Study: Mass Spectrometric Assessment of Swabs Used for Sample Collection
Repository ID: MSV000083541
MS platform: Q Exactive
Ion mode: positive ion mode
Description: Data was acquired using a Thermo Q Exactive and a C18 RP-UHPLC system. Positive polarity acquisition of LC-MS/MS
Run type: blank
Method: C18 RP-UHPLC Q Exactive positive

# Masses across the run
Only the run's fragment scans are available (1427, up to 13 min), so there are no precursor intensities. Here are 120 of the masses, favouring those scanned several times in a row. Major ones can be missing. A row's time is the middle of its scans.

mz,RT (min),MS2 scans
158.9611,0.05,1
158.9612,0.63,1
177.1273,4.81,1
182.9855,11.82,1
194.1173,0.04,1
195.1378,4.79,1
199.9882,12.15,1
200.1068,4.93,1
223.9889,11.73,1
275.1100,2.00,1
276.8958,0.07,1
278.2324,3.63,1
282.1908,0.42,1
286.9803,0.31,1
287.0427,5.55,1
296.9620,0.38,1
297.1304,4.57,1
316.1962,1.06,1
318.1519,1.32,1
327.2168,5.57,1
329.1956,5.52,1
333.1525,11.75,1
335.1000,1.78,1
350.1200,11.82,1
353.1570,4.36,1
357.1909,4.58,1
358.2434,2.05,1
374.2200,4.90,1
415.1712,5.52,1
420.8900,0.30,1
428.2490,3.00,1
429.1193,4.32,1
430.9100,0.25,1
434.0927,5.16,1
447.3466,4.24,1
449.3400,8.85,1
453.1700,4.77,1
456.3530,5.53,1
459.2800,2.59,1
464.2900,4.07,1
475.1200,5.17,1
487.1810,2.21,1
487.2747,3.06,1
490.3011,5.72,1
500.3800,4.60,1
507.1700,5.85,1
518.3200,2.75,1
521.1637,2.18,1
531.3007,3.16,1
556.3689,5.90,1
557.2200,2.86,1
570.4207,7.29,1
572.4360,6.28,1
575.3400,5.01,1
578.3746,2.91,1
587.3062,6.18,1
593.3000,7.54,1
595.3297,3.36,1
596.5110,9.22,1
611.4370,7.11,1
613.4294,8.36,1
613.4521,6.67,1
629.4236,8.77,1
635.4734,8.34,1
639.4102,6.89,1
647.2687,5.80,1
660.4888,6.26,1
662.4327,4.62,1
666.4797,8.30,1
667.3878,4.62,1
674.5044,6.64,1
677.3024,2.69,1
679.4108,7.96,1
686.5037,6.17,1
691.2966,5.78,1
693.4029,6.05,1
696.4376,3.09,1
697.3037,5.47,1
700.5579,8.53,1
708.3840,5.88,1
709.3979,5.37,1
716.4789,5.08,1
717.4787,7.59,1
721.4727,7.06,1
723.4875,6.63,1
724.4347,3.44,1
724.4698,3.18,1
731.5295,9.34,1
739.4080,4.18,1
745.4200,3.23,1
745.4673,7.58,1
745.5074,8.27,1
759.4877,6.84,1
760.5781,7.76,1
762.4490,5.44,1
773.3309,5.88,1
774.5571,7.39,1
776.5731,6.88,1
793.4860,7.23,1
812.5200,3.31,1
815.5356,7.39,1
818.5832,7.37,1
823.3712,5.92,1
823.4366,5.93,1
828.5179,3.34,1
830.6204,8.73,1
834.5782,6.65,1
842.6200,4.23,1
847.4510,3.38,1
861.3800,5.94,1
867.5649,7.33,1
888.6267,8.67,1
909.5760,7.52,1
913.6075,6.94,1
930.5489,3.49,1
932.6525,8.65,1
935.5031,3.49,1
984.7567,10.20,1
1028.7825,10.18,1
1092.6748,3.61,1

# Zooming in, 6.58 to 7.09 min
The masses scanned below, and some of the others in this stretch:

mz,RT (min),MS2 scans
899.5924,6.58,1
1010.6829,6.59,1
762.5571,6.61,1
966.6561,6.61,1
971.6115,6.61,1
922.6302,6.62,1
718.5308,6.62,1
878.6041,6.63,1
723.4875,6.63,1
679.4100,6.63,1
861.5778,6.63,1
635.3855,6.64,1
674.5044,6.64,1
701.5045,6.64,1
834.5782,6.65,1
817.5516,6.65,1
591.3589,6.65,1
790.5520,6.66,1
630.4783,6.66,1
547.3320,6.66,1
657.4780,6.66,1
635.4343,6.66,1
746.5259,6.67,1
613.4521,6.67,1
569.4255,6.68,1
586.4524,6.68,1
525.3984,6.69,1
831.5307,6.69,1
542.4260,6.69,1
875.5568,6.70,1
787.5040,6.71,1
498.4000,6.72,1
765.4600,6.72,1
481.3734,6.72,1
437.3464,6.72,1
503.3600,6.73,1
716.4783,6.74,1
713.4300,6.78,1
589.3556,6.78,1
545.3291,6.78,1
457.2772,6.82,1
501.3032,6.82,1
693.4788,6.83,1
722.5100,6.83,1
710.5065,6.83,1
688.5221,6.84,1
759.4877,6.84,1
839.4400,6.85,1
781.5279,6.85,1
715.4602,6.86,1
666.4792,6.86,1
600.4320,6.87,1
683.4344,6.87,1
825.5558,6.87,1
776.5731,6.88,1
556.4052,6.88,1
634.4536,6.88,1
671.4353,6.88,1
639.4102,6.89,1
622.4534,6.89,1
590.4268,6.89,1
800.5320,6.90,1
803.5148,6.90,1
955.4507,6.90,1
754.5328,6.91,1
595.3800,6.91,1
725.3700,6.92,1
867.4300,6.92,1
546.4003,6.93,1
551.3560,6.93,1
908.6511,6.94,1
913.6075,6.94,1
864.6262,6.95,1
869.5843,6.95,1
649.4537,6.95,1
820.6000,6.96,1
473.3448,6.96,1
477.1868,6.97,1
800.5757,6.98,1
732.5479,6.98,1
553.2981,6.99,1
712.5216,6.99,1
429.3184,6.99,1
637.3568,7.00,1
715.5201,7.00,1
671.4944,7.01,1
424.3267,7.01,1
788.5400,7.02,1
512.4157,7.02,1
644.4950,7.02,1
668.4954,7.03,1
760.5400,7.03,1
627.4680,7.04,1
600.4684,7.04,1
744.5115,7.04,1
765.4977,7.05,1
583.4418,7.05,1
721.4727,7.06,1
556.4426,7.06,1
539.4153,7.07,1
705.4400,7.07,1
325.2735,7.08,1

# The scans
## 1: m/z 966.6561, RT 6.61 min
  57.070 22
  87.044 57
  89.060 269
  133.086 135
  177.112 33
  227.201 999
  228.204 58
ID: C46H96NO19+; most likely C46H92O19 as [M+NH4]+. No structure assigned.
Peak formulas, by exact mass: 87.044 C4H7O2+; 89.060 C4H9O2+; 227.201 C14H27O2+
Candidates for C46H92O19 [M+NH4]+, with the chance of each: CCCCCCCCCCCC(=O)OCCOCCOCCOCCOCCOCCOCCOCCOCCOCCOCCOCCOCCOCCOCCOCCOCCO (in silico), p=19%; none of these, p=81%

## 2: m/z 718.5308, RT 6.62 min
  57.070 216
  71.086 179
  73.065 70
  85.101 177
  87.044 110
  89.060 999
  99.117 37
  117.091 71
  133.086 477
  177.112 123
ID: C35H76NO13+; most likely C35H72O13 as [M+NH4]+. No structure assigned. Class: Organooxygen compounds.
Peak formulas, by exact mass: 57.070 C4H9+; 71.086 C5H11+; 73.065 C4H9O+; 85.101 C6H13+; 87.044 C4H7O2+; 89.060 C4H9O2+; 117.091 C6H13O2+
Candidates for C35H72O13 [M+NH4]+, with the chance of each: CCCCCCCCCCCOCCOCCOCCOCCOCCOCCOCCOCCOCCOCCOCCOCCO, p=48%; none of these, p=52%

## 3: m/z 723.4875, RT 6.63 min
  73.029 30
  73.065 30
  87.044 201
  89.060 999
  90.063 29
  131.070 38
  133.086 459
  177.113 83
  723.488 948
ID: Appears at about the same time as scan 2, and the two masses fit one molecule, C35H72O13, as [M+NH4]+ there and [M+Na]+ here. That would make the ion C35H72NaO13+.
Peak formulas, by exact mass: 87.044 C4H7O2+; 89.060 C4H9O2+; 723.488 precursor

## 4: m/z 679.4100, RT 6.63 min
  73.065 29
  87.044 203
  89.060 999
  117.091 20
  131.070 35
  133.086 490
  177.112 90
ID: Ion formula C30H63O16+; adduct and structure open. Class: Organooxygen compounds.
Peak formulas, by exact mass: 87.044 C4H7O2+; 89.060 C4H9O2+

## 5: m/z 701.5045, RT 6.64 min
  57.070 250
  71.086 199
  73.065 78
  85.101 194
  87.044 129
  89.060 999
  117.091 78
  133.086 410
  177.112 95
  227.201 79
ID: Appears at about the same time as scan 2, and together they fit one molecule, C35H72O13, as [M+NH4]+ there and [M+H]+ here. So this ion is probably C35H73O13+.
Peak formulas, by exact mass: 57.070 C4H9+; 71.086 C5H11+; 73.065 C4H9O+; 85.101 C6H13+; 87.044 C4H7O2+; 89.060 C4H9O2+; 117.091 C6H13O2+; 227.201 C14H27O2+

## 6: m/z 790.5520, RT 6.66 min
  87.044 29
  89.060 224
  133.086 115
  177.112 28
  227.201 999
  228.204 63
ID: [M+NH4]+ of C38H76O15; probably CCCCCCCCCCCC(=O)OCCOCCOCCOCCOCCOCCOCCOCCOCCOCCOCCOCCOCCO or a near isomer.
Peak formulas, by exact mass: 89.060 C4H9O2+; 227.201 C14H27O2+

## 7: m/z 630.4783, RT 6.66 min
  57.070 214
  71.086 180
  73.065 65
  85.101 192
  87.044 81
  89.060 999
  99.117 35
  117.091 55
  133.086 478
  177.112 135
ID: Tentatively CCCCCCCCCCCOCCOCCOCCOCCOCCOCCOCCOCCOCCOCCO or a related isomer (C31H64O11, [M+NH4]+). Class: Organooxygen compounds.
Peak formulas, by exact mass: 57.070 C4H9+; 71.086 C5H11+; 73.065 C4H9O+; 85.101 C6H13+; 87.044 C4H7O2+; 89.060 C4H9O2+; 117.091 C6H13O2+

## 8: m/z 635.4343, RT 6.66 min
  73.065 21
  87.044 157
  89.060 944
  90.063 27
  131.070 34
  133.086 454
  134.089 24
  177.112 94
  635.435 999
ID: Elutes with scan 7, and the two masses fit one molecule, C31H64O11, as [M+NH4]+ there and [M+Na]+ here. So this ion is probably C31H64NaO11+.
Peak formulas, by exact mass: 87.044 C4H7O2+; 89.060 C4H9O2+; 635.435 precursor

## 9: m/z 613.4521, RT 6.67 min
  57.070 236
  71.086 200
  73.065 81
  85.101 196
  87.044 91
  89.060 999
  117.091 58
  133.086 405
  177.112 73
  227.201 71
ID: Elutes with scan 7, and the two masses fit one molecule, C31H64O11, as [M+NH4]+ there and [M+H]+ here. The ion is then C31H65O11+.
Peak formulas, by exact mass: 57.070 C4H9+; 71.086 C5H11+; 73.065 C4H9O+; 85.101 C6H13+; 87.044 C4H7O2+; 89.060 C4H9O2+; 117.091 C6H13O2+; 227.201 C14H27O2+

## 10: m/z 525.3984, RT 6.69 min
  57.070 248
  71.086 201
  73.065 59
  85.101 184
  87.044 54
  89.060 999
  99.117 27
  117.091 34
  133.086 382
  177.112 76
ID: Ion formula C27H57O9+; adduct and structure open. Class: Organooxygen compounds.
Peak formulas, by exact mass: 57.070 C4H9+; 71.086 C5H11+; 73.065 C4H9O+; 85.101 C6H13+; 87.044 C4H7O2+; 89.060 C4H9O2+

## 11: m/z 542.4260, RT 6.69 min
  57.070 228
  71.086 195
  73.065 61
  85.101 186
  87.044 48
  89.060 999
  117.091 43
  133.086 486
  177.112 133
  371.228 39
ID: Tentatively CCCCCCCCCCCOCCOCCOCCOCCOCCOCCOCCOCCO or a related isomer (C27H56O9, [M+NH4]+). Class: Organooxygen compounds.
Peak formulas, by exact mass: 57.070 C4H9+; 71.086 C5H11+; 73.065 C4H9O+; 85.101 C6H13+; 87.044 C4H7O2+; 89.060 C4H9O2+; 117.091 C6H13O2+

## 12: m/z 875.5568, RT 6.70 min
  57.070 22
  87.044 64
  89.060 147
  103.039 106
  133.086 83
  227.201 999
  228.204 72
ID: Ion formula probably C42H83O18+.
Peak formulas, by exact mass: 87.044 C4H7O2+; 89.060 C4H9O2+; 103.039 C4H7O3+; 227.201 C14H27O2+

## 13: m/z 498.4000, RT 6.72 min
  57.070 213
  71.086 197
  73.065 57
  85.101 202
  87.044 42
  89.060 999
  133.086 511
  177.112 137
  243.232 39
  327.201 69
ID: Tentatively CCCCCCCCCCCOCCOCCOCCOCCOCCOCCOCCO or a related isomer (C25H52O8, [M+NH4]+).
Peak formulas, by exact mass: 57.070 C4H9+; 71.086 C5H11+; 73.065 C4H9O+; 85.101 C6H13+; 87.044 C4H7O2+; 89.060 C4H9O2+; 327.201 C14H31O8+

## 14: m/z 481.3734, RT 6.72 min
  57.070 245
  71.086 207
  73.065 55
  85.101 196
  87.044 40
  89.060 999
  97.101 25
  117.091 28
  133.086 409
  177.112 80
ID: Comes out with scan 13, and together they fit one molecule, C25H52O8, as [M+NH4]+ there and [M+H]+ here. The ion is then C25H53O8+.
Peak formulas, by exact mass: 57.070 C4H9+; 71.086 C5H11+; 73.065 C4H9O+; 85.101 C6H13+; 87.044 C4H7O2+; 89.060 C4H9O2+

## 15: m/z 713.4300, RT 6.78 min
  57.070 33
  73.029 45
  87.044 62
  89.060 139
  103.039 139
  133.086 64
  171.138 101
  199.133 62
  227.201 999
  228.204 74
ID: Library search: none. Ranked ion formulas (unconfirmed): C34H65O15+, score 0.21. Low-mass fragments fit 103.039 C4H7O3+, 89.060 C4H9O2+, 87.044 C4H7O2+.

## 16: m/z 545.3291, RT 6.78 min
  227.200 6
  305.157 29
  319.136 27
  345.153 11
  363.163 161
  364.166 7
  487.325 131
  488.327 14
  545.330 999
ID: Tentatively CCCCCCCCCCCC(=O)OCCOCCOCCOCCOCCOCCOCC(=O)O or a related isomer (C26H50O10, [M+Na]+).
Peak formulas, by exact mass: 305.157 C12H26NaO7+; 319.136 C12H24NaO8+; 345.153 C14H26NaO8+; 363.163 C14H28NaO9+; 545.330 precursor

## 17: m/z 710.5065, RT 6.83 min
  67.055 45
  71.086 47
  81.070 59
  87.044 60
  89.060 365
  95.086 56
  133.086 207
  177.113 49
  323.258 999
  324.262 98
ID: Ion formula C34H73NNaO12+; adduct and structure open. This ion alone may not settle the call.
Peak formulas, by exact mass: 67.055 C5H7+; 71.086 C5H11+; 81.070 C6H9+; 87.044 C4H7O2+; 89.060 C4H9O2+; 95.086 C7H11+; 323.258 C20H35O3+

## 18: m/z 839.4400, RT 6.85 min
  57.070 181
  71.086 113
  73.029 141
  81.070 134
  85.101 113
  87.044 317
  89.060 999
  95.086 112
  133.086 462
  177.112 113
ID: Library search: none. Formula: undetermined. Low-mass fragments fit 95.086 C7H11+, 89.060 C4H9O2+, 87.044 C4H7O2+, 85.101 C6H13+, 81.070 C6H9+, 73.029 C3H5O2+, 71.086 C5H11+, 57.070 C4H9+.

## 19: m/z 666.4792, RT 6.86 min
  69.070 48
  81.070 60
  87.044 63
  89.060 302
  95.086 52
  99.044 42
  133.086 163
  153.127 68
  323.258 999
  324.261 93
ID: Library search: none. Ranked ion formulas (unconfirmed): C34H68NO11+, score 0.23. Low-mass fragments fit 95.086 C7H11+, 89.060 C4H9O2+, 87.044 C4H7O2+, 81.070 C6H9+.

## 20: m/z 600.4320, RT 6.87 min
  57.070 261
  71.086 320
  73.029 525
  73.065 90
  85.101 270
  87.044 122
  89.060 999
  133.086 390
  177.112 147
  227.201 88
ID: C29H62NO11+; most likely C29H58O11 as [M+NH4]+. No structure assigned.
Peak formulas, by exact mass: 57.070 C4H9+; 71.086 C5H11+; 73.029 C3H5O2+; 73.065 C4H9O+; 85.101 C6H13+; 87.044 C4H7O2+; 89.060 C4H9O2+; 227.201 C14H27O2+

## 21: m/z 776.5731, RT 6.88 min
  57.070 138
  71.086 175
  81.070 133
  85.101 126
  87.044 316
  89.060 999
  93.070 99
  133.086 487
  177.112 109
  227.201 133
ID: C38H82NO14+; most likely C38H78O14 as [M+NH4]+. No structure assigned.
Peak formulas, by exact mass: 57.070 C4H9+; 71.086 C5H11+; 81.070 C6H9+; 85.101 C6H13+; 87.044 C4H7O2+; 89.060 C4H9O2+; 93.070 C7H9+; 227.201 C14H27O2+
Candidates for C38H78O14 [M+NH4]+, with the chance of each: CCCCCCCCCCCCOCCOCCOCCOCCOCCOCCOCCOCCOCCOCCOCCOCCOCCO, p=18%; none of these, p=82%

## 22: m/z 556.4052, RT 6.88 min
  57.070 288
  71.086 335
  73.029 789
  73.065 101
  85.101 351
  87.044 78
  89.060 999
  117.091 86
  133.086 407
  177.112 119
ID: C27H58NO10+; most likely C27H54O10 as [M+NH4]+. No structure assigned.
Peak formulas, by exact mass: 57.070 C4H9+; 71.086 C5H11+; 73.029 C3H5O2+; 73.065 C4H9O+; 85.101 C6H13+; 87.044 C4H7O2+; 89.060 C4H9O2+; 117.091 C6H13O2+

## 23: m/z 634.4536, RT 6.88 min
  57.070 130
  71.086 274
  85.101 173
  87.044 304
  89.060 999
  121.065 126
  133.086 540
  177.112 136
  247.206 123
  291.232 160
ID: [M+NH4]+ of C33H60O10. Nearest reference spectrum Nonoxynol-9, CCCCCCCCCc1ccc(OCCOCCOCCOCCOCCOCCOCCOCCOCCO)cc1; the fit is partial, so an isomer is as likely. Class: Phenol ethers.
Peak formulas, by exact mass: 57.070 C4H9+; 71.086 C5H11+; 85.101 C6H13+; 87.044 C4H7O2+; 89.060 C4H9O2+; 121.065 C8H9O+; 247.206 C17H27O+; 291.232 C19H31O2+

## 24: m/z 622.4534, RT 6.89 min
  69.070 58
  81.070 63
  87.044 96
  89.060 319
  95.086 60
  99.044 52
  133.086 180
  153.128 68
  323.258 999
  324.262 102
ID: C32H64NO10+; most likely C32H60O10 as [M+NH4]+. No structure assigned.
Peak formulas, by exact mass: 69.070 C5H9+; 81.070 C6H9+; 87.044 C4H7O2+; 89.060 C4H9O2+; 95.086 C7H11+; 99.044 C5H7O2+; 153.128 C10H17O+; 323.258 C20H35O3+

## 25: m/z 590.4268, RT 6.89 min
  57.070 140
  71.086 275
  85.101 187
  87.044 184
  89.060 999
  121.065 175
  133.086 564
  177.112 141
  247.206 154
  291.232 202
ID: Tentatively CCCCCCCCCc1ccc(OCCOCCOCCOCCOCCOCCOCCOCCO)cc1 or a related isomer (C31H56O9, [M+NH4]+). Class: Phenol ethers.
Peak formulas, by exact mass: 57.070 C4H9+; 71.086 C5H11+; 85.101 C6H13+; 87.044 C4H7O2+; 121.065 C8H9O+; 247.206 C17H27O+; 291.232 C19H31O2+
Candidates for C31H56O9 [M+NH4]+, with the chance of each: CCCCCCCCCc1ccc(OCCOCCOCCOCCOCCOCCOCCOCCO)cc1, p=30%; CCCCCCC(C)(C)c1ccc(OCCOCCOCCOCCOCCOCCOCCOCCO)cc1, p=20%; none of these, p=50%

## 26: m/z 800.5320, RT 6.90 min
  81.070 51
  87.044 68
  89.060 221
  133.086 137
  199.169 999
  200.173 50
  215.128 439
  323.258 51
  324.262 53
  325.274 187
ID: C39H78NO15+; most likely C39H74O15 as [M+NH4]+. No structure assigned. Class: Fatty Acyls.
Peak formulas, by exact mass: 81.070 C6H9+; 87.044 C4H7O2+; 89.060 C4H9O2+; 199.169 C12H23O2+; 215.128 C11H19O4+; 323.258 C20H35O3+; 325.274 C20H37O3+
Candidates for C39H74O15 [M+NH4]+, with the chance of each: CCCCCCCCCC(=O)OCCOCCOCCOCCOCCOCCOCCOCCOCCOCCOC(=O)CCCCCCCC(=O)O (in silico), p=10%; none of these, p=90%

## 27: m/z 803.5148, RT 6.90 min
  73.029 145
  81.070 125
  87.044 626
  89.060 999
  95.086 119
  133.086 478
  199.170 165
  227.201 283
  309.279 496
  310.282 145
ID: Elutes with scan 21, and together they fit one molecule, C38H78O14, as [M+NH4]+ there and [M+2Na-H]+ here. Without that clue: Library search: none. Formula: undetermined. Low-mass fragments fit 95.086 C7H11+, 89.060 C4H9O2+, 87.044 C4H7O2+, 81.070 C6H9+, 73.029 C3H5O2+.

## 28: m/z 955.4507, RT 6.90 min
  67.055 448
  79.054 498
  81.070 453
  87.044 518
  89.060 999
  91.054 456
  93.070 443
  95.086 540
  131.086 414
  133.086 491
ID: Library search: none. Formula: undetermined. Low-mass fragments fit 131.086 C10H11+, 95.086 C7H11+, 93.070 C7H9+, 91.054 C7H7+, 89.060 C4H9O2+, 87.044 C4H7O2+, 81.070 C6H9+, 79.054 C6H7+, 67.055 C5H7+.

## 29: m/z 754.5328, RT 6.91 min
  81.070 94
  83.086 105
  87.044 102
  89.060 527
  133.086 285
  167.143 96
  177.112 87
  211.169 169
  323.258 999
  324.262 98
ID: Ion formula probably C36H77NNaO13+. This ion alone may not settle the call.
Peak formulas, by exact mass: 81.070 C6H9+; 83.086 C6H11+; 87.044 C4H7O2+; 89.060 C4H9O2+; 167.143 C11H19O+; 211.169 C13H23O2+; 323.258 C20H35O3+

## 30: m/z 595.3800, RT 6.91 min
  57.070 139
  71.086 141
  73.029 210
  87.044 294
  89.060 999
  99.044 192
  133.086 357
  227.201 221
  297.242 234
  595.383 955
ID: Comes out with scan 25, and the two masses fit one molecule, C31H56O9, as [M+NH4]+ there and [M+Na]+ here. Tentatively CCCCCCCCCc1ccc(OCCOCCOCCOCCOCCOCCOCCOCCO)cc1 or a related isomer (C31H56O9, [M+Na]+). Class: Phenol ethers. This ion alone may not settle the call.
Peak formulas, by exact mass: 57.070 C4H9+; 71.086 C5H11+; 73.029 C3H5O2+; 87.044 C4H7O2+; 99.044 C5H7O2+; 227.201 C14H27O2+; 595.383 precursor

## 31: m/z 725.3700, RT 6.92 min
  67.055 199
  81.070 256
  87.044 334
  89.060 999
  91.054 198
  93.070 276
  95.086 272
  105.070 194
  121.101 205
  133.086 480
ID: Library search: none. Ranked ion formulas (unconfirmed): C32H57N2O16+, score 0.08. Low-mass fragments fit 121.101 C9H13+, 105.070 C8H9+, 95.086 C7H11+, 93.070 C7H9+, 91.054 C7H7+, 89.060 C4H9O2+, 87.044 C4H7O2+, 81.070 C6H9+, 67.055 C5H7+.

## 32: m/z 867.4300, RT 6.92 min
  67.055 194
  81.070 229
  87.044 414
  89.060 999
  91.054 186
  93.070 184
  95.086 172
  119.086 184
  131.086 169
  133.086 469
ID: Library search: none. Formula: undetermined. Low-mass fragments fit 131.086 C10H11+, 119.086 C9H11+, 95.086 C7H11+, 93.070 C7H9+, 91.054 C7H7+, 89.060 C4H9O2+, 87.044 C4H7O2+, 81.070 C6H9+, 67.055 C5H7+.

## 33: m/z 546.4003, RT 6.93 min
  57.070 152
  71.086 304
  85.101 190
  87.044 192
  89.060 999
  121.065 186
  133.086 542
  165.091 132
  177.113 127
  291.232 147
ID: Tentatively CCCCCCCCCc1ccc(OCCOCCOCCOCCOCCOCCOCCO)cc1 (C29H52O8, [M+NH4]+). Class: Phenol ethers.
Peak formulas, by exact mass: 57.070 C4H9+; 71.086 C5H11+; 85.101 C6H13+; 87.044 C4H7O2+; 121.065 C8H9O+; 165.091 C10H13O2+; 291.232 C19H31O2+
Candidates for C29H52O8 [M+NH4]+, with the chance of each: CCCCCCCCCc1ccc(OCCOCCOCCOCCOCCOCCOCCO)cc1, p=53%; CCCCCCC(C)(C)c1ccc(OCCOCCOCCOCCOCCOCCOCCO)cc1, p=9%; CCC(C)CCC(CC)c1ccc(OCCOCCOCCOCCOCCOCCOCCO)cc1, p=4%; none of these, p=34%

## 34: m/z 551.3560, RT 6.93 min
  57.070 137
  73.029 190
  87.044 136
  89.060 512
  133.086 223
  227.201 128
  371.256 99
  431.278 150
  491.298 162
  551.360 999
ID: Comes out with scan 33, and together they fit one molecule, C29H52O8, as [M+NH4]+ there and [M+Na]+ here. So this ion is probably C29H52NaO8+.
Peak formulas, by exact mass: 57.070 C4H9+; 73.029 C3H5O2+; 87.044 C4H7O2+; 227.201 C14H27O2+; 371.256 C22H36NaO3+; 491.298 C26H44NaO7+ (C3H8O lost); 551.360 precursor

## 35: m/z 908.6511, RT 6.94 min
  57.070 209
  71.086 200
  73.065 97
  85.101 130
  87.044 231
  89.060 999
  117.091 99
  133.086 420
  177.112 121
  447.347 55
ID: Tentatively CCCCCCCCCCCCOCCOCCOCCOCCOCCOCCOCCOCCOCCOCCOCCOCCOCCOCCOCCOCCO or a related isomer (C44H90O17, [M+NH4]+).
Peak formulas, by exact mass: 57.070 C4H9+; 71.086 C5H11+; 73.065 C4H9O+; 85.101 C6H13+; 87.044 C4H7O2+; 89.060 C4H9O2+; 117.091 C6H13O2+; 447.347 C28H47O4+
Candidates for C44H90O17 [M+NH4]+, with the chance of each: CCCCCCCCCCCCOCCOCCOCCOCCOCCOCCOCCOCCOCCOCCOCCOCCOCCOCCOCCOCCO, p=25%; none of these, p=75%

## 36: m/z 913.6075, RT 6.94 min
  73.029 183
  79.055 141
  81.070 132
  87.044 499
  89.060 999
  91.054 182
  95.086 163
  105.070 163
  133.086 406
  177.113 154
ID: Appears at about the same time as scan 35, and the two masses fit one molecule, C44H90O17, as [M+NH4]+ there and [M+Na]+ here. Tentatively CCCCCCCCCCCCOCCOCCOCCOCCOCCOCCOCCOCCOCCOCCOCCOCCOCCOCCOCCOCCO or a related isomer (C44H90O17, [M+Na]+). This ion alone may not settle the call.
Peak formulas, by exact mass: 73.029 C3H5O2+; 79.055 C6H7+; 81.070 C6H9+; 87.044 C4H7O2+; 89.060 C4H9O2+; 91.054 C7H7+; 95.086 C7H11+; 105.070 C8H9+

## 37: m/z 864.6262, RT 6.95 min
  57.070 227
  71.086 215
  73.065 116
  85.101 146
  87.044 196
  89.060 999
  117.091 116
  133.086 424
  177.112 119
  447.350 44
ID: C42H90NO16+; most likely C42H86O16 as [M+NH4]+. No structure assigned. Class: Organooxygen compounds.
Peak formulas, by exact mass: 57.070 C4H9+; 71.086 C5H11+; 73.065 C4H9O+; 85.101 C6H13+; 87.044 C4H7O2+; 89.060 C4H9O2+; 117.091 C6H13O2+; 447.350 C28H47O4+

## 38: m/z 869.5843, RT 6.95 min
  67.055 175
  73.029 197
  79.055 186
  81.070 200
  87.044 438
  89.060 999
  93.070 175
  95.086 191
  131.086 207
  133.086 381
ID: Elutes with scan 37, and together they fit one molecule, C42H86O16, as [M+NH4]+ there and [M+Na]+ here. That would make the ion C42H86NaO16+.
Peak formulas, by exact mass: 67.055 C5H7+; 73.029 C3H5O2+; 79.055 C6H7+; 81.070 C6H9+; 87.044 C4H7O2+; 89.060 C4H9O2+; 93.070 C7H9+; 95.086 C7H11+; 131.086 C10H11+

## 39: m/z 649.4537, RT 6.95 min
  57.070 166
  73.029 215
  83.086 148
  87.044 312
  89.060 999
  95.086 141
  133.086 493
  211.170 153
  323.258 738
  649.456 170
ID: Ion formula probably C32H66NaO11+. This ion alone may not settle the call.
Peak formulas, by exact mass: 57.070 C4H9+; 73.029 C3H5O2+; 83.086 C6H11+; 87.044 C4H7O2+; 89.060 C4H9O2+; 95.086 C7H11+; 211.170 C13H23O2+; 323.258 C20H35O3+; 649.456 precursor

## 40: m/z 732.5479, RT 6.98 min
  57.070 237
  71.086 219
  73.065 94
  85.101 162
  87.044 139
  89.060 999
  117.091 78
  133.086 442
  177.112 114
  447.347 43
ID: C36H78NO13+; most likely C36H74O13 as [M+NH4]+. No structure assigned. Class: Organooxygen compounds.
Peak formulas, by exact mass: 57.070 C4H9+; 71.086 C5H11+; 73.065 C4H9O+; 85.101 C6H13+; 87.044 C4H7O2+; 89.060 C4H9O2+; 117.091 C6H13O2+
Candidates for C36H74O13 [M+NH4]+, with the chance of each: CCCCCCCCCCCCOCCOCCOCCOCCOCCOCCOCCOCCOCCOCCOCCOCCO, p=46%; none of these, p=54%

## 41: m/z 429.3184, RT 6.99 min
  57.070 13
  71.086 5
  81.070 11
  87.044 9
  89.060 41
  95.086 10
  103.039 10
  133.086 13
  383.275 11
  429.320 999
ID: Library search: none. Ranked ion formulas (unconfirmed): C24H45O6+, score 0.18; C22H46NaO6+, score 0.14. Low-mass fragments fit 103.039 C4H7O3+, 95.086 C7H11+, 89.060 C4H9O2+, 87.044 C4H7O2+, 81.070 C6H9+, 71.086 C5H11+, 57.070 C4H9+.

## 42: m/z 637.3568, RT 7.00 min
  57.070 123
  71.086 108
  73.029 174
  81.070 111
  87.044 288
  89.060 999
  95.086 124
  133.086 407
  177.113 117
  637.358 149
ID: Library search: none. Ranked ion formulas (unconfirmed): C34H53O11+, score 0.17. Low-mass fragments fit 95.086 C7H11+, 89.060 C4H9O2+, 87.044 C4H7O2+, 81.070 C6H9+, 73.029 C3H5O2+, 71.086 C5H11+, 57.070 C4H9+.

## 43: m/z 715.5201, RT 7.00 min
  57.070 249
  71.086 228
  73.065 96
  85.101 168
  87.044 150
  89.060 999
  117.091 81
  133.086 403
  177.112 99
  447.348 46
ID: Comes out with scan 40, and the two masses fit one molecule, C36H74O13, as [M+NH4]+ there and [M+H]+ here. The ion is then C36H75O13+.
Peak formulas, by exact mass: 57.070 C4H9+; 71.086 C5H11+; 73.065 C4H9O+; 85.101 C6H13+; 87.044 C4H7O2+; 89.060 C4H9O2+; 117.091 C6H13O2+
Candidates for C36H74O13 [M+H]+, with the chance of each: CCCCCCCCCCCCOCCOCCOCCOCCOCCOCCOCCOCCOCCOCCOCCOCCO, p=49%; none of these, p=51%

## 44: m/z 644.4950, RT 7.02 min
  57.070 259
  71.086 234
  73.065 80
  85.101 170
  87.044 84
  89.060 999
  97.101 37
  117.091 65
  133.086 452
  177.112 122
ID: Tentatively CCCCCCCCCCCCOCCOCCOCCOCCOCCOCCOCCOCCOCCOCCO or a related isomer (C32H66O11, [M+NH4]+). Class: Organooxygen compounds.
Peak formulas, by exact mass: 57.070 C4H9+; 71.086 C5H11+; 73.065 C4H9O+; 85.101 C6H13+; 87.044 C4H7O2+; 89.060 C4H9O2+; 117.091 C6H13O2+

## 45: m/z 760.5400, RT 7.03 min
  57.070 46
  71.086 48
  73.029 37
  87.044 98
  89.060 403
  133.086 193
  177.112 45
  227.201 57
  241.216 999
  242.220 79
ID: Ion formula probably C37H78NO14+.
Peak formulas, by exact mass: 57.070 C4H9+; 71.086 C5H11+; 87.044 C4H7O2+; 89.060 C4H9O2+; 227.201 C14H27O2+; 241.216 C15H29O2+

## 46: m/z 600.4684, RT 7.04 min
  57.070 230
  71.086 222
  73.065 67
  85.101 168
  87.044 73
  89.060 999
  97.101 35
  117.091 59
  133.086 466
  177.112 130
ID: C30H62O10, seen as [M+NH4]+. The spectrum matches Polidocanol, CCCCCCCCCCCCOCCOCCOCCOCCOCCOCCOCCOCCOCCO (MSI level 2). Branching and double-bond position are not determined by this spectrum.
Peak formulas, by exact mass: 57.070 C4H9+; 71.086 C5H11+; 73.065 C4H9O+; 85.101 C6H13+; 87.044 C4H7O2+; 89.060 C4H9O2+; 97.101 C7H13+; 117.091 C6H13O2+

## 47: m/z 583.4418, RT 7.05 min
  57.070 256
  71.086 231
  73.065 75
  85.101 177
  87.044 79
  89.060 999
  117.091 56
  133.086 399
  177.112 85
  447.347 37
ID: Appears at about the same time as scan 46, and together they fit one molecule, C30H62O10, as [M+NH4]+ there and [M+H]+ here. [M+H]+ of C30H62O10; probably Polidocanol, CCCCCCCCCCCCOCCOCCOCCOCCOCCOCCOCCOCCOCCO or a near isomer.
Peak formulas, by exact mass: 57.070 C4H9+; 71.086 C5H11+; 73.065 C4H9O+; 85.101 C6H13+; 87.044 C4H7O2+; 89.060 C4H9O2+; 117.091 C6H13O2+

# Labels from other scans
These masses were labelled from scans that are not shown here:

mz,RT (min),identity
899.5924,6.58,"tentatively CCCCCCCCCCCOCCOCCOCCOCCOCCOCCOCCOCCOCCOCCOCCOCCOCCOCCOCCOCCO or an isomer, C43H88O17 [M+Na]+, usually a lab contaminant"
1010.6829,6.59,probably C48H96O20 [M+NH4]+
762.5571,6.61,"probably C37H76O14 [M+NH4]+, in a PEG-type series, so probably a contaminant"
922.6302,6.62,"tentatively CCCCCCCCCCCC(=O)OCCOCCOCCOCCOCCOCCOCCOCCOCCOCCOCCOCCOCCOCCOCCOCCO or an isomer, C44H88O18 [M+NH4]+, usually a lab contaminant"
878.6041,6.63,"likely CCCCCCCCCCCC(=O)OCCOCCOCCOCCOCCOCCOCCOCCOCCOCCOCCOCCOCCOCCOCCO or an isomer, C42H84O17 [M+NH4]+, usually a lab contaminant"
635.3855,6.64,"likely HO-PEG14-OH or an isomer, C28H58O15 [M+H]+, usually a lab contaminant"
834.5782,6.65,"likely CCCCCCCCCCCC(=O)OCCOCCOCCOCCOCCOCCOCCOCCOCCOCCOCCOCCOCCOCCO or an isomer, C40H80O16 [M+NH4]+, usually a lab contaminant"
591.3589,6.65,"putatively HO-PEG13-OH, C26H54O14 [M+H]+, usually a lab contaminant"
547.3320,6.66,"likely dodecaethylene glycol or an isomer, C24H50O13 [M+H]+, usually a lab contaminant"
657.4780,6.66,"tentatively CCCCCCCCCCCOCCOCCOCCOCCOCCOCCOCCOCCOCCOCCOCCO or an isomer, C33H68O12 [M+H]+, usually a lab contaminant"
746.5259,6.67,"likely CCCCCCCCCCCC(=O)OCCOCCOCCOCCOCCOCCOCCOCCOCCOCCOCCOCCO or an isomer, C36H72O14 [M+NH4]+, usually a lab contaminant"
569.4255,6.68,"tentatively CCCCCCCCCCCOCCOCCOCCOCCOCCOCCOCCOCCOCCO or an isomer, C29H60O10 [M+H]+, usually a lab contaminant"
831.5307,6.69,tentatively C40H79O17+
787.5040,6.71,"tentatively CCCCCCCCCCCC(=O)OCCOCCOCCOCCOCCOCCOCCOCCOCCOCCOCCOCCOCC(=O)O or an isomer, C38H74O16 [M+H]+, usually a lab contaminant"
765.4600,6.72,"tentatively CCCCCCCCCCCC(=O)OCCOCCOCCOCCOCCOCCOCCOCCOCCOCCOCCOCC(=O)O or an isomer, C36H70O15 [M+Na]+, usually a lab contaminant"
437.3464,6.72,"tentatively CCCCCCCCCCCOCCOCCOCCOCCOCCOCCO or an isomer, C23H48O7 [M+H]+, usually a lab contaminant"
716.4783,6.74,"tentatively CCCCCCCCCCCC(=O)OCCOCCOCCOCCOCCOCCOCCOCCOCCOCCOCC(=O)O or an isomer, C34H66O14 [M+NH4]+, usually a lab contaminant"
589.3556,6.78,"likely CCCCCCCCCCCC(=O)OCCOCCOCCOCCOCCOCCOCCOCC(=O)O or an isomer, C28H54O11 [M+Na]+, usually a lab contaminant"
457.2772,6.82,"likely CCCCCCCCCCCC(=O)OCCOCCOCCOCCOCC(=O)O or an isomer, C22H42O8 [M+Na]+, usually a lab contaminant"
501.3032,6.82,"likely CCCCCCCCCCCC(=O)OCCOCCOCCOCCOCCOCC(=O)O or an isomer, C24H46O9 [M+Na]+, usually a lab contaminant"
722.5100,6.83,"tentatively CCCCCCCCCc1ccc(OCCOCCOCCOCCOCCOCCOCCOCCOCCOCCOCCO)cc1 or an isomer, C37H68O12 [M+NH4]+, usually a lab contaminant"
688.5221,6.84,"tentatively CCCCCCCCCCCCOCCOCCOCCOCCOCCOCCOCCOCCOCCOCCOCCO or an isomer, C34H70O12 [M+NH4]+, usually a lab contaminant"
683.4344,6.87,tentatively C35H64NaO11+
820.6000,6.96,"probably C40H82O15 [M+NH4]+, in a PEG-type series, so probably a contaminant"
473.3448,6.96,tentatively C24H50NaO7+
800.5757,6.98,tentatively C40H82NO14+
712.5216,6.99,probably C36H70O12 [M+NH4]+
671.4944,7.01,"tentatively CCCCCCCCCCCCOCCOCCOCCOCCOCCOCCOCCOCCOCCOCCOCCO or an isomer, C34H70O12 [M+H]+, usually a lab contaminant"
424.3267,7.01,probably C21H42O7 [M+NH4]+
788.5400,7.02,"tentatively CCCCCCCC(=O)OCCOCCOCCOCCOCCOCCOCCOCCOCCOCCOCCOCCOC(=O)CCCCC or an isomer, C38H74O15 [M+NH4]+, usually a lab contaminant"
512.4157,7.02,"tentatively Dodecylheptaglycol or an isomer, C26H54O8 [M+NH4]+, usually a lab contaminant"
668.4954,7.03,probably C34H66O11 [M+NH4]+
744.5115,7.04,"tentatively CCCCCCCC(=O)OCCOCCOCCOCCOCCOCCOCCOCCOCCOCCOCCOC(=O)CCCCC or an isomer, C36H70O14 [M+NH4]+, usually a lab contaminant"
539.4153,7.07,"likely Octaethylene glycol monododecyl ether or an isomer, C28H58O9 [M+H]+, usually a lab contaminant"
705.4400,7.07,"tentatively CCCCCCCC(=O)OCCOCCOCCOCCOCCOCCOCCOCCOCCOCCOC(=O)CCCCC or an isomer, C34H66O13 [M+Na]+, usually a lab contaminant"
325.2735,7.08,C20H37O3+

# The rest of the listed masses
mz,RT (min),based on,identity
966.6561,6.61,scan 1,probably C46H92O19 [M+NH4]+
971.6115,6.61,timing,probably [M+Na]+ of the molecule that gives 966.6561 (C46H92O19)
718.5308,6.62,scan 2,"probably C35H72O13 [M+NH4]+, in a PEG-type series, so probably a contaminant"
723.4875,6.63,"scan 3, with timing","probably [M+Na]+ of the molecule that gives 718.5308 (C35H72O13), in a PEG-type series, so probably a contaminant"
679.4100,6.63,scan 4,C30H63O16+
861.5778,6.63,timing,"probably [M+H]+ of the molecule that gives 878.6041 (C42H84O17), usually a lab contaminant"
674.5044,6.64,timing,"probably [M+NH4]+ of the molecule that gives 657.4780 (C33H68O12), usually a lab contaminant"
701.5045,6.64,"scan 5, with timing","probably [M+H]+ of the molecule that gives 718.5308 (C35H72O13), in a PEG-type series, so probably a contaminant"
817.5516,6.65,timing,"probably [M+H]+ of the molecule that gives 834.5782 (C40H80O16), usually a lab contaminant"
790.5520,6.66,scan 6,"likely CCCCCCCCCCCC(=O)OCCOCCOCCOCCOCCOCCOCCOCCOCCOCCOCCOCCOCCO or an isomer, C38H76O15 [M+NH4]+, usually a lab contaminant"
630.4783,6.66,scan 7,"tentatively CCCCCCCCCCCOCCOCCOCCOCCOCCOCCOCCOCCOCCOCCO or an isomer, C31H64O11 [M+NH4]+, usually a lab contaminant"
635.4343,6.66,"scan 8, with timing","probably [M+Na]+ of the molecule that gives 630.4783 (tentatively CCCCCCCCCCCOCCOCCOCCOCCOCCOCCOCCOCCOCCOCCO or an isomer), usually a lab contaminant"
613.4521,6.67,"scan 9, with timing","probably [M+H]+ of the molecule that gives 630.4783 (tentatively CCCCCCCCCCCOCCOCCOCCOCCOCCOCCOCCOCCOCCOCCO or an isomer), usually a lab contaminant"
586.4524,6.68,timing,"probably [M+NH4]+ of the molecule that gives 569.4255 (tentatively CCCCCCCCCCCOCCOCCOCCOCCOCCOCCOCCOCCOCCO or an isomer), usually a lab contaminant"
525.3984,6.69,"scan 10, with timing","probably [M+H]+ of the molecule that gives 542.4260 (tentatively CCCCCCCCCCCOCCOCCOCCOCCOCCOCCOCCOCCO or an isomer), usually a lab contaminant"
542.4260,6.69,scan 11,"tentatively CCCCCCCCCCCOCCOCCOCCOCCOCCOCCOCCOCCO or an isomer, C27H56O9 [M+NH4]+, usually a lab contaminant"
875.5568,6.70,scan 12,tentatively C42H83O18+
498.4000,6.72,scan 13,"tentatively CCCCCCCCCCCOCCOCCOCCOCCOCCOCCOCCO or an isomer, C25H52O8 [M+NH4]+, usually a lab contaminant"
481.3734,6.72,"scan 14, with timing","probably [M+H]+ of the molecule that gives 498.4000 (tentatively CCCCCCCCCCCOCCOCCOCCOCCOCCOCCOCCO or an isomer), usually a lab contaminant"
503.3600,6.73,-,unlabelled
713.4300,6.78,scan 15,unlabelled
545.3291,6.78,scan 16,"tentatively CCCCCCCCCCCC(=O)OCCOCCOCCOCCOCCOCCOCC(=O)O or an isomer, C26H50O10 [M+Na]+, usually a lab contaminant"
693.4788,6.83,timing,"probably [M+Na]+ of the molecule that gives 688.5221 (C34H70O12), usually a lab contaminant"
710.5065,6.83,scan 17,probably C34H73NNaO12+
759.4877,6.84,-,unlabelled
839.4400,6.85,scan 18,unlabelled
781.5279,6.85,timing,"probably [M+Na]+ of the molecule that gives 776.5731 (C38H78O14), in a PEG-type series, so probably a contaminant"
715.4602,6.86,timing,"probably [M+2Na-H]+ of the molecule that gives 688.5221 (C34H70O12), usually a lab contaminant"
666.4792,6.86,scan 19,unlabelled
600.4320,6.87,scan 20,probably C29H58O11 [M+NH4]+
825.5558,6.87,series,"probably a PEG-type polymer or detergent, one of a series 44.026 Da apart in neutral mass"
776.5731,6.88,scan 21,"probably C38H78O14 [M+NH4]+, in a PEG-type series, so probably a contaminant"
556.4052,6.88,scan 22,probably C27H54O10 [M+NH4]+
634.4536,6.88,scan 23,"tentatively Nonoxynol-9 or an isomer, C33H60O10 [M+NH4]+, usually a lab contaminant"
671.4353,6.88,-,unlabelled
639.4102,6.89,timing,"probably [M+Na]+ of the molecule that gives 634.4536 (tentatively Nonoxynol-9 or an isomer), usually a lab contaminant"
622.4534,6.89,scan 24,probably C32H60O10 [M+NH4]+
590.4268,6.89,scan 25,"tentatively CCCCCCCCCc1ccc(OCCOCCOCCOCCOCCOCCOCCOCCO)cc1 or an isomer, C31H56O9 [M+NH4]+, usually a lab contaminant"
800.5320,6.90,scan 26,probably C39H74O15 [M+NH4]+
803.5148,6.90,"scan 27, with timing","probably [M+2Na-H]+ of the molecule that gives 776.5731 (C38H78O14), in a PEG-type series, so probably a contaminant"
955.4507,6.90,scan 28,unlabelled
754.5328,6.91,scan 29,tentatively C36H77NNaO13+
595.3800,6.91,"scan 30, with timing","probably [M+Na]+ of the molecule that gives 590.4268 (tentatively CCCCCCCCCc1ccc(OCCOCCOCCOCCOCCOCCOCCOCCO)cc1 or an isomer), usually a lab contaminant"
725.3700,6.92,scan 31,unlabelled
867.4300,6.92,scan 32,unlabelled
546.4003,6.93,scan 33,"tentatively CCCCCCCCCc1ccc(OCCOCCOCCOCCOCCOCCOCCO)cc1, C29H52O8 [M+NH4]+, usually a lab contaminant"
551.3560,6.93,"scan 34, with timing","probably [M+Na]+ of the molecule that gives 546.4003 (tentatively CCCCCCCCCc1ccc(OCCOCCOCCOCCOCCOCCOCCO)cc1), usually a lab contaminant"
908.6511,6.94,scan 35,"tentatively CCCCCCCCCCCCOCCOCCOCCOCCOCCOCCOCCOCCOCCOCCOCCOCCOCCOCCOCCOCCO or an isomer, C44H90O17 [M+NH4]+, usually a lab contaminant"
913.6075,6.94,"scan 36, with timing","probably [M+Na]+ of the molecule that gives 908.6511 (C44H90O17), usually a lab contaminant"
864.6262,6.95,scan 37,"probably C42H86O16 [M+NH4]+, in a PEG-type series, so probably a contaminant"
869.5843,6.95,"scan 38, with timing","probably [M+Na]+ of the molecule that gives 864.6262 (C42H86O16), in a PEG-type series, so probably a contaminant"
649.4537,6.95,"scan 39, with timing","probably [M+Na]+ of the molecule that gives 644.4950 (tentatively CCCCCCCCCCCCOCCOCCOCCOCCOCCOCCOCCOCCOCCOCCO or an isomer), usually a lab contaminant"
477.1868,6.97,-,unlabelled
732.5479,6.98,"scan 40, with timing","probably [M+NH4]+ of the molecule that gives 715.5201 (C36H74O13), in a PEG-type series, so probably a contaminant"
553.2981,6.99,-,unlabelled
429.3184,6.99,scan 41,unlabelled
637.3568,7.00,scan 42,unlabelled
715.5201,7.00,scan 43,"probably C36H74O13 [M+H]+, in a PEG-type series, so probably a contaminant"
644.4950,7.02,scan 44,"tentatively CCCCCCCCCCCCOCCOCCOCCOCCOCCOCCOCCOCCOCCOCCO or an isomer, C32H66O11 [M+NH4]+, usually a lab contaminant"
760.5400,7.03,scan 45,tentatively C37H78NO14+
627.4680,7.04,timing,"probably [M+H]+ of the molecule that gives 644.4950 (tentatively CCCCCCCCCCCCOCCOCCOCCOCCOCCOCCOCCOCCOCCOCCO or an isomer), usually a lab contaminant"
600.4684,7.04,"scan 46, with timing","probably [M+NH4]+ of the molecule that gives 583.4418 (likely Polidocanol or an isomer), usually a lab contaminant"
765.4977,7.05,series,"probably a PEG-type polymer or detergent, one of a series 44.026 Da apart in neutral mass"
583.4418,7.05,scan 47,"likely Polidocanol or an isomer, C30H62O10 [M+H]+, usually a lab contaminant"
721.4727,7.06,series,"probably a PEG-type polymer or detergent, one of a series 44.026 Da apart in neutral mass"
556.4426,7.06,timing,"probably [M+NH4]+ of the molecule that gives 539.4153 (likely Octaethylene glycol monododecyl ether or an isomer), usually a lab contaminant"

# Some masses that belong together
- At 6.61 min, 2 masses probably come from one molecule, C46H92O19: 966.6561 [M+NH4]+ and 971.6115 [M+Na]+.
- At 6.62 min, 3 masses probably come from one molecule, C35H72O13, in a PEG-type series, so probably a contaminant: 718.5308 [M+NH4]+, 701.5045 [M+H]+ and 723.4875 [M+Na]+.
- At 6.63 min, 2 masses probably come from one molecule, likely CCCCCCCCCCCC(=O)OCCOCCOCCOCCOCCOCCOCCOCCOCCOCCOCCOCCOCCOCCOCCO or an isomer (C42H84O17), usually a lab contaminant: 878.6041 [M+NH4]+ and 861.5778 [M+H]+.
- At 6.65 min, 2 masses probably come from one molecule, likely CCCCCCCCCCCC(=O)OCCOCCOCCOCCOCCOCCOCCOCCOCCOCCOCCOCCOCCOCCO or an isomer (C40H80O16), usually a lab contaminant: 834.5782 [M+NH4]+ and 817.5516 [M+H]+.
- At 6.66 min, 3 masses probably come from one molecule, tentatively CCCCCCCCCCCOCCOCCOCCOCCOCCOCCOCCOCCOCCOCCO or an isomer (C31H64O11), usually a lab contaminant: 630.4783 [M+NH4]+, 613.4521 [M+H]+ and 635.4343 [M+Na]+.
- At 6.66 min, 2 masses probably come from one molecule, tentatively CCCCCCCCCCCOCCOCCOCCOCCOCCOCCOCCOCCOCCOCCOCCO or an isomer (C33H68O12), usually a lab contaminant: 657.4780 [M+H]+ and 674.5044 [M+NH4]+.
- At 6.68 min, 2 masses probably come from one molecule, tentatively CCCCCCCCCCCOCCOCCOCCOCCOCCOCCOCCOCCOCCO or an isomer (C29H60O10), usually a lab contaminant: 569.4255 [M+H]+ and 586.4524 [M+NH4]+.
- At 6.69 min, 2 masses probably come from one molecule, tentatively CCCCCCCCCCCOCCOCCOCCOCCOCCOCCOCCOCCO or an isomer (C27H56O9), usually a lab contaminant: 542.4260 [M+NH4]+ and 525.3984 [M+H]+.
- At 6.72 min, 2 masses probably come from one molecule, tentatively CCCCCCCCCCCOCCOCCOCCOCCOCCOCCOCCO or an isomer (C25H52O8), usually a lab contaminant: 498.4000 [M+NH4]+ and 481.3734 [M+H]+.
- At 6.84 min, 3 masses probably come from one molecule, tentatively CCCCCCCCCCCCOCCOCCOCCOCCOCCOCCOCCOCCOCCOCCOCCO or an isomer (C34H70O12), usually a lab contaminant: 688.5221 [M+NH4]+, 693.4788 [M+Na]+ and 715.4602 [M+2Na-H]+.
- At 6.88 min, 3 masses probably come from one molecule, C38H78O14, in a PEG-type series, so probably a contaminant: 776.5731 [M+NH4]+, 781.5279 [M+Na]+ and 803.5148 [M+2Na-H]+.
- At 6.88 min, 2 masses probably come from one molecule, tentatively Nonoxynol-9 or an isomer (C33H60O10), usually a lab contaminant: 634.4536 [M+NH4]+ and 639.4102 [M+Na]+.
- At 6.89 min, 2 masses probably come from one molecule, tentatively CCCCCCCCCc1ccc(OCCOCCOCCOCCOCCOCCOCCOCCO)cc1 or an isomer (C31H56O9), usually a lab contaminant: 590.4268 [M+NH4]+ and 595.3800 [M+Na]+.
- At 6.93 min, 2 masses probably come from one molecule, tentatively CCCCCCCCCc1ccc(OCCOCCOCCOCCOCCOCCOCCO)cc1 (C29H52O8), usually a lab contaminant: 546.4003 [M+NH4]+ and 551.3560 [M+Na]+.
- At 6.94 min, 2 masses probably come from one molecule, tentatively CCCCCCCCCCCCOCCOCCOCCOCCOCCOCCOCCOCCOCCOCCOCCOCCOCCOCCOCCOCCO or an isomer (C44H90O17), usually a lab contaminant: 908.6511 [M+NH4]+ and 913.6075 [M+Na]+.
- At 6.95 min, 2 masses probably come from one molecule, C42H86O16, in a PEG-type series, so probably a contaminant: 864.6262 [M+NH4]+ and 869.5843 [M+Na]+.
- At 7.00 min, 2 masses probably come from one molecule, C36H74O13, in a PEG-type series, so probably a contaminant: 715.5201 [M+H]+ and 732.5479 [M+NH4]+.
- At 7.02 min, 3 masses probably come from one molecule, tentatively CCCCCCCCCCCCOCCOCCOCCOCCOCCOCCOCCOCCOCCOCCO or an isomer (C32H66O11), usually a lab contaminant: 644.4950 [M+NH4]+, 627.4680 [M+H]+ and 649.4537 [M+Na]+.
- At 7.05 min, 2 masses probably come from one molecule, likely Polidocanol or an isomer (C30H62O10), usually a lab contaminant: 583.4418 [M+H]+ and 600.4684 [M+NH4]+.
- At 7.07 min, 2 masses probably come from one molecule, likely Octaethylene glycol monododecyl ether or an isomer (C28H58O9), usually a lab contaminant: 539.4153 [M+H]+ and 556.4426 [M+NH4]+.